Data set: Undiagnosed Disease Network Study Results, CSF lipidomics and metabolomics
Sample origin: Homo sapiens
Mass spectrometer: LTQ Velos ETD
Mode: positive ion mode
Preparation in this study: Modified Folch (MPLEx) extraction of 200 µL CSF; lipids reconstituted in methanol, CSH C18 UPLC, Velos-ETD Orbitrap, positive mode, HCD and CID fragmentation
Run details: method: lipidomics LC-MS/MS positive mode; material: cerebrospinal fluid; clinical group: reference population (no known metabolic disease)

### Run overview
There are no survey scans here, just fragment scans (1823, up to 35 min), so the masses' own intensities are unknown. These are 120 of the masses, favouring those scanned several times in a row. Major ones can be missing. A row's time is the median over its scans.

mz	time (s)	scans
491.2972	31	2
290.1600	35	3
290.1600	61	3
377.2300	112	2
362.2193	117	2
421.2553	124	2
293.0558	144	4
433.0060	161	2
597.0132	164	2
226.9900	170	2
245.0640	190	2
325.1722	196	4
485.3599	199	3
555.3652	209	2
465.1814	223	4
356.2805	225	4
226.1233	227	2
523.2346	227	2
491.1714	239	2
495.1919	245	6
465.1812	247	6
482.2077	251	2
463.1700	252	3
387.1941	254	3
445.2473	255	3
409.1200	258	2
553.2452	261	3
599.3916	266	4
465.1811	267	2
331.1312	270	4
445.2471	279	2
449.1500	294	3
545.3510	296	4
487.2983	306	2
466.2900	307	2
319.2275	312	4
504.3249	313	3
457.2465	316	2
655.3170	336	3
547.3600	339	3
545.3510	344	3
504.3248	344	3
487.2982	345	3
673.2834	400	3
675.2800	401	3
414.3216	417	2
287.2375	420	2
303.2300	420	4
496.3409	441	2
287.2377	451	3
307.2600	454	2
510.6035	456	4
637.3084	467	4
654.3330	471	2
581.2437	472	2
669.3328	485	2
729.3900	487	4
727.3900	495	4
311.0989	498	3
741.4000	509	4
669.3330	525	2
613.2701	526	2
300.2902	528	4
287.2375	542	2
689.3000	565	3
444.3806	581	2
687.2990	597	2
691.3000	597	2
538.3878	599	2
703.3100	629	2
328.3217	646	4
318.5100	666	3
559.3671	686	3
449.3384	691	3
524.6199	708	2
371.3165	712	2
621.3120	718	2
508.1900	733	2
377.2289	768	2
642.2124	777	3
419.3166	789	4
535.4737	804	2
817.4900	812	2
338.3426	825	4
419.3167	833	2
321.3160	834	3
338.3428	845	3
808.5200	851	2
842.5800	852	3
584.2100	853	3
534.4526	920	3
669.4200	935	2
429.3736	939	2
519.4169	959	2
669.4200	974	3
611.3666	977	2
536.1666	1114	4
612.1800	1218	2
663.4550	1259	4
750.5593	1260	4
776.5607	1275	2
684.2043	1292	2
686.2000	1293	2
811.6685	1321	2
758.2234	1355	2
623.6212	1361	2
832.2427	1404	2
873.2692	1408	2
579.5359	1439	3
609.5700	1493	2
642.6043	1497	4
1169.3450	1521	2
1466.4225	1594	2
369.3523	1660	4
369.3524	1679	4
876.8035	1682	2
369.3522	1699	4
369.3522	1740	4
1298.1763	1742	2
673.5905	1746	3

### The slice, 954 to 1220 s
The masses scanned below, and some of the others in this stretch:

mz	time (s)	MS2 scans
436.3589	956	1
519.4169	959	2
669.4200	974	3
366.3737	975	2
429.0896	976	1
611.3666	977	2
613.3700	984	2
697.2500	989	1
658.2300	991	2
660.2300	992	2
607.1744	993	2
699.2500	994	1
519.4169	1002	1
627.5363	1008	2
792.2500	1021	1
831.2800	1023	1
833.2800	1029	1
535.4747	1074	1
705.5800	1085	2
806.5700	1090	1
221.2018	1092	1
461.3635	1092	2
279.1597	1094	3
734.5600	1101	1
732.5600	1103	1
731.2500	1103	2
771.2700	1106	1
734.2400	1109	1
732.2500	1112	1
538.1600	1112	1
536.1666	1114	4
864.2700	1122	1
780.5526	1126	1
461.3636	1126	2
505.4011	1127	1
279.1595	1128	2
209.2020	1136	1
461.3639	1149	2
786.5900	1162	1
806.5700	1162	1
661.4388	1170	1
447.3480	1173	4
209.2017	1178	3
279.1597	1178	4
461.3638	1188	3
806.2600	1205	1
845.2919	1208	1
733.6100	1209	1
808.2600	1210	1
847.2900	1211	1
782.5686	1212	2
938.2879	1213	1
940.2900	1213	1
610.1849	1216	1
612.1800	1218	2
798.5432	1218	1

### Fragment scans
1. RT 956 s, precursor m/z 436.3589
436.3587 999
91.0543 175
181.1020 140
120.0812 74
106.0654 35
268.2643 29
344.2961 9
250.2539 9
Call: [M+H]+ of C30H45NO; a weak lead is N,N-dibenzylhexadecanamide, CCCCCCCCCCCCCCCC(=O)N(Cc1ccccc1)Cc1ccccc1 or something close to it.
Assigned peaks: 91.0543 C7H7+; 106.0654 C7H8N+; 120.0812 C8H10N+; 181.1020 C14H13+; 250.2539 C17H32N+; 268.2643 C17H34NO+; 344.2961 C23H38NO+; 436.3587 precursor

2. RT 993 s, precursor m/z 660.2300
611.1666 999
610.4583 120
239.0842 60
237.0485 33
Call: Ion C33H33F2N7O4P+; neutral C33H32F2N7O4P, RDBE 21; structure open.

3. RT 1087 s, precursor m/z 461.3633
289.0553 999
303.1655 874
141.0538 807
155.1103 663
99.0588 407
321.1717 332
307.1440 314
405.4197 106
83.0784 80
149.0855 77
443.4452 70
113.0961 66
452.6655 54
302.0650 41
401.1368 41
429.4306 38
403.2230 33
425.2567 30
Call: Composition C29H49O4+; not identified further. This scan alone may not settle the call. Much of the strong signal is not assigned to this ion.

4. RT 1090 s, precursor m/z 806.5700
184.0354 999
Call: Best ion formula, uncertain: C46H81NO8P+. This scan alone may not settle the call.

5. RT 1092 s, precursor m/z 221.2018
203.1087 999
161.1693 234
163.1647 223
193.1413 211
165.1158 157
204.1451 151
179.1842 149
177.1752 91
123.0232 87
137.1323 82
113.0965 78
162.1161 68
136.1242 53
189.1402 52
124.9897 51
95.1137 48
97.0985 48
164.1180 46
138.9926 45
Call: Small ions: 137.1323 C10H17+.

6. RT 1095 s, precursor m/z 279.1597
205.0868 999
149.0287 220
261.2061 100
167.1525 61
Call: [M+H]+ of C16H22O4; a weak lead is Dibutyl phthalate, CCCCOC(=O)c1ccccc1C(=O)OCCCC or something close to it. Likely class: Benzene and substituted derivatives.
Assigned peaks: 205.0868 C12H13O3+

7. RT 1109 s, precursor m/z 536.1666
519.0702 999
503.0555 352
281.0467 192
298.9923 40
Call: Likely siloxane background ion. This scan alone may not settle the call.

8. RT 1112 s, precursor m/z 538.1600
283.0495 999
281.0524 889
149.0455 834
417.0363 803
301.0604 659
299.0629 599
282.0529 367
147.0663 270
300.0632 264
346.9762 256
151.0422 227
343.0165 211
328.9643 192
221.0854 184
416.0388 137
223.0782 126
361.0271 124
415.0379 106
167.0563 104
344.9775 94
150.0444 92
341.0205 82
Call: Small ions: 167.0563 C6H7N4O2+, 149.0455 C6H5N4O+, 147.0663 C7H7N4+.

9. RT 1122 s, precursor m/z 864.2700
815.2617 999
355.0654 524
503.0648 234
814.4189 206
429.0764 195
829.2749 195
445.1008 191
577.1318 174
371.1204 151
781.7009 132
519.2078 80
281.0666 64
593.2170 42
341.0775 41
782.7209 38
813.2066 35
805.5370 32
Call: Likely siloxane background ion. This scan alone may not settle the call.

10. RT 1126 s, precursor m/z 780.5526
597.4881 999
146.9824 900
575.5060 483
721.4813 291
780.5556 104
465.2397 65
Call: Ion C42H80NNaO8P+, likely [M+Na]+ of C42H80NO8P; structure open. Likely class: Glycerophospholipids.
Assigned peaks: 146.9824 C2H5NaO4P+; 597.4881 C39H65O4+; 780.5556 precursor

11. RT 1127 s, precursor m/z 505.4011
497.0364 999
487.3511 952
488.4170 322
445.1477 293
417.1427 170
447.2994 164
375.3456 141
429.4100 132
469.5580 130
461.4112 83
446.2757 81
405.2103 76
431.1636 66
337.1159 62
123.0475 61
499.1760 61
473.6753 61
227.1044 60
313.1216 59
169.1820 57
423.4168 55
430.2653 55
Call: Best ion formula, uncertain: C30H53N2O4+. This scan alone may not settle the call.

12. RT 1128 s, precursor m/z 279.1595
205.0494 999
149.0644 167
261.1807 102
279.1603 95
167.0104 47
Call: Composition C16H23O4+; not identified further. This scan alone may not settle the call. Much of the strong signal is not assigned to this ion.

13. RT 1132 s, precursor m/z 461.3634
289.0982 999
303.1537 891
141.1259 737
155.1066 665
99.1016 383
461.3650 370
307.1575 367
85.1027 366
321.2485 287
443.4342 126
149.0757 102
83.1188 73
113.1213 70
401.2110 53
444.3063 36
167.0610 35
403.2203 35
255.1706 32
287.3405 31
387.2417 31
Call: Composition C29H49O4+; not identified further. This scan alone may not settle the call. Much of the strong signal is not assigned to this ion.

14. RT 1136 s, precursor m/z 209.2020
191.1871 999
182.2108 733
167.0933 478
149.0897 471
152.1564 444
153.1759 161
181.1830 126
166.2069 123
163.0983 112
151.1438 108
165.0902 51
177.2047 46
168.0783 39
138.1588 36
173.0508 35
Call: Best ion formula, uncertain: C13H25N2+. This scan alone may not settle the call.

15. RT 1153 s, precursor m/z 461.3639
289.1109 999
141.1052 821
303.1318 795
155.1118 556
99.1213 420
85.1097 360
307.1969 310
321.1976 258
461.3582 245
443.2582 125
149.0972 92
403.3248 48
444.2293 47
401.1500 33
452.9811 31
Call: Composition C29H49O4+; not identified further. This scan alone may not settle the call. Much of the strong signal is not assigned to this ion.

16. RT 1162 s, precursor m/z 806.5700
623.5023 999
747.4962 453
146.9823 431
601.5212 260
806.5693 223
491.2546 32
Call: Best ion formula, uncertain: C44H82NNaO8P+. Likely class: Glycerophospholipids. This scan alone may not settle the call.
Assigned peaks: 146.9823 C2H5NaO4P+; 601.5212 C39H69O4+; 747.4962 C41H73NaO8P+; 806.5693 precursor

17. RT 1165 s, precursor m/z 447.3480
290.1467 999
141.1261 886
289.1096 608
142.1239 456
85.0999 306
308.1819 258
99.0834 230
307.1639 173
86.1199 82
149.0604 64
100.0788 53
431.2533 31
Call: Best ion formula, uncertain: C28H47O4+. Much of the strong signal is not assigned to this ion.

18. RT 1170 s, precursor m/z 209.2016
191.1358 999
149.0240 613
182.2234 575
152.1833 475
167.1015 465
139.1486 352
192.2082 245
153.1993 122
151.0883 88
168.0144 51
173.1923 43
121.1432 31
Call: Composition C13H25N2+; not identified further. This scan alone may not settle the call.

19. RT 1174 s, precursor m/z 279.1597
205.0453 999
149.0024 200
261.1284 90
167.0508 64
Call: Composition C16H23O4+; not identified further. This scan alone may not settle the call. Much of the strong signal is not assigned to this ion.

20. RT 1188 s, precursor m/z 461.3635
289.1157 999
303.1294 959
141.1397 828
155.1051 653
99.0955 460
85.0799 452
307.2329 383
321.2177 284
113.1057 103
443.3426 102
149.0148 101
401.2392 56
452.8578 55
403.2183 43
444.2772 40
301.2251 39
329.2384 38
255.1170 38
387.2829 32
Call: Composition C29H49O4+; not identified further. This scan alone may not settle the call. Much of the strong signal is not assigned to this ion.

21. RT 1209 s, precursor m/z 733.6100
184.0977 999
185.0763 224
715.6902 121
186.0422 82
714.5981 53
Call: Best ion formula, uncertain: C42H86O7P+. This scan alone may not settle the call. Much of the strong signal is not assigned to this ion.

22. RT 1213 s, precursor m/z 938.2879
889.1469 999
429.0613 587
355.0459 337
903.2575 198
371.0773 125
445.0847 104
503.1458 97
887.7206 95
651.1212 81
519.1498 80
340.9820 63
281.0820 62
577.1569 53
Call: Likely siloxane background ion. This scan alone may not settle the call.

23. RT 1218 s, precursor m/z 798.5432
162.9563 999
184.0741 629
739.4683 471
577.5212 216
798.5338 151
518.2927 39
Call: Ion C42H82KNO8P+, likely [M+K]+ of C42H82NO8P; structure open. Likely class: Glycerophospholipids.
Assigned peaks: 162.9563 C2H5KO4P+; 577.5212 C37H69O4+; 739.4683 C39H73KO8P+; 798.5338 precursor

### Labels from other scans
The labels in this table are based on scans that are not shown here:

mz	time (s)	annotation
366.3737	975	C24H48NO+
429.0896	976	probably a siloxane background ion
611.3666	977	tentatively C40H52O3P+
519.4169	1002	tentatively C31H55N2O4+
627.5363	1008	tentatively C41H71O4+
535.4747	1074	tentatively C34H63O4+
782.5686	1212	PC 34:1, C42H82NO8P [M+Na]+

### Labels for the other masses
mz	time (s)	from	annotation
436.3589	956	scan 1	tentatively N,N-dibenzylhexadecanamide or an isomer, C30H45NO [M+H]+, usually a lab contaminant
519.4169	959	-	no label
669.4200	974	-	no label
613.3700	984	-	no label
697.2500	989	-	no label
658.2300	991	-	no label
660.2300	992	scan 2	C33H33F2N7O4P+
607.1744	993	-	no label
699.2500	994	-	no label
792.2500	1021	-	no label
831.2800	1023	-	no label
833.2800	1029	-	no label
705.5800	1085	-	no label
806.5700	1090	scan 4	tentatively C46H81NO8P+
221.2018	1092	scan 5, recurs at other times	no label (perhaps background, or a peak's tail)
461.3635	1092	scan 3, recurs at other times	probably C29H49O4+ (the spectrum may be mixed) (perhaps background, or a peak's tail)
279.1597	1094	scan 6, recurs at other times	tentatively Dibutyl phthalate or an isomer, C16H22O4 [M+H]+, usually a lab contaminant (perhaps background, or a peak's tail)
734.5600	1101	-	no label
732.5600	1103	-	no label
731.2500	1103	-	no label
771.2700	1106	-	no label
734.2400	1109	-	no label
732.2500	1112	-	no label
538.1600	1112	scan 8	no label
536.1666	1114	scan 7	probably a siloxane background ion
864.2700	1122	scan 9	probably a siloxane background ion
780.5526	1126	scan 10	probably C42H80NO8P [M+Na]+
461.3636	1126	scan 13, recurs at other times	probably C29H49O4+ (the spectrum may be mixed) (perhaps background, or a peak's tail)
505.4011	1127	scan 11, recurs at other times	tentatively C30H53N2O4+ (perhaps background, or a peak's tail)
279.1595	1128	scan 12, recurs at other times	probably C16H23O4+ (the spectrum may be mixed) (perhaps background, or a peak's tail)
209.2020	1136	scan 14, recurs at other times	tentatively C13H25N2+ (perhaps background, or a peak's tail)
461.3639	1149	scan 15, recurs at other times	probably C29H49O4+ (the spectrum may be mixed) (perhaps background, or a peak's tail)
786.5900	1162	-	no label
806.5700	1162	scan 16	tentatively C44H82NNaO8P+
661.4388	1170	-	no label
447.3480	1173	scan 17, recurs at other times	tentatively C28H47O4+ (the spectrum may be mixed) (perhaps background, or a peak's tail)
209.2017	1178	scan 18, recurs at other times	probably C13H25N2+ (perhaps background, or a peak's tail)
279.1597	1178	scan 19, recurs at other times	probably C16H23O4+ (the spectrum may be mixed) (perhaps background, or a peak's tail)
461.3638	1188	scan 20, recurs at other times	probably C29H49O4+ (the spectrum may be mixed) (perhaps background, or a peak's tail)
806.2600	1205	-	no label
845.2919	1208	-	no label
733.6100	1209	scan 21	tentatively C42H86O7P+ (the spectrum may be mixed)
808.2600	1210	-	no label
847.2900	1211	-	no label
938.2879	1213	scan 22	probably a siloxane background ion
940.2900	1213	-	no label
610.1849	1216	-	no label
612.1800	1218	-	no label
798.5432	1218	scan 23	probably C42H82NO8P [M+K]+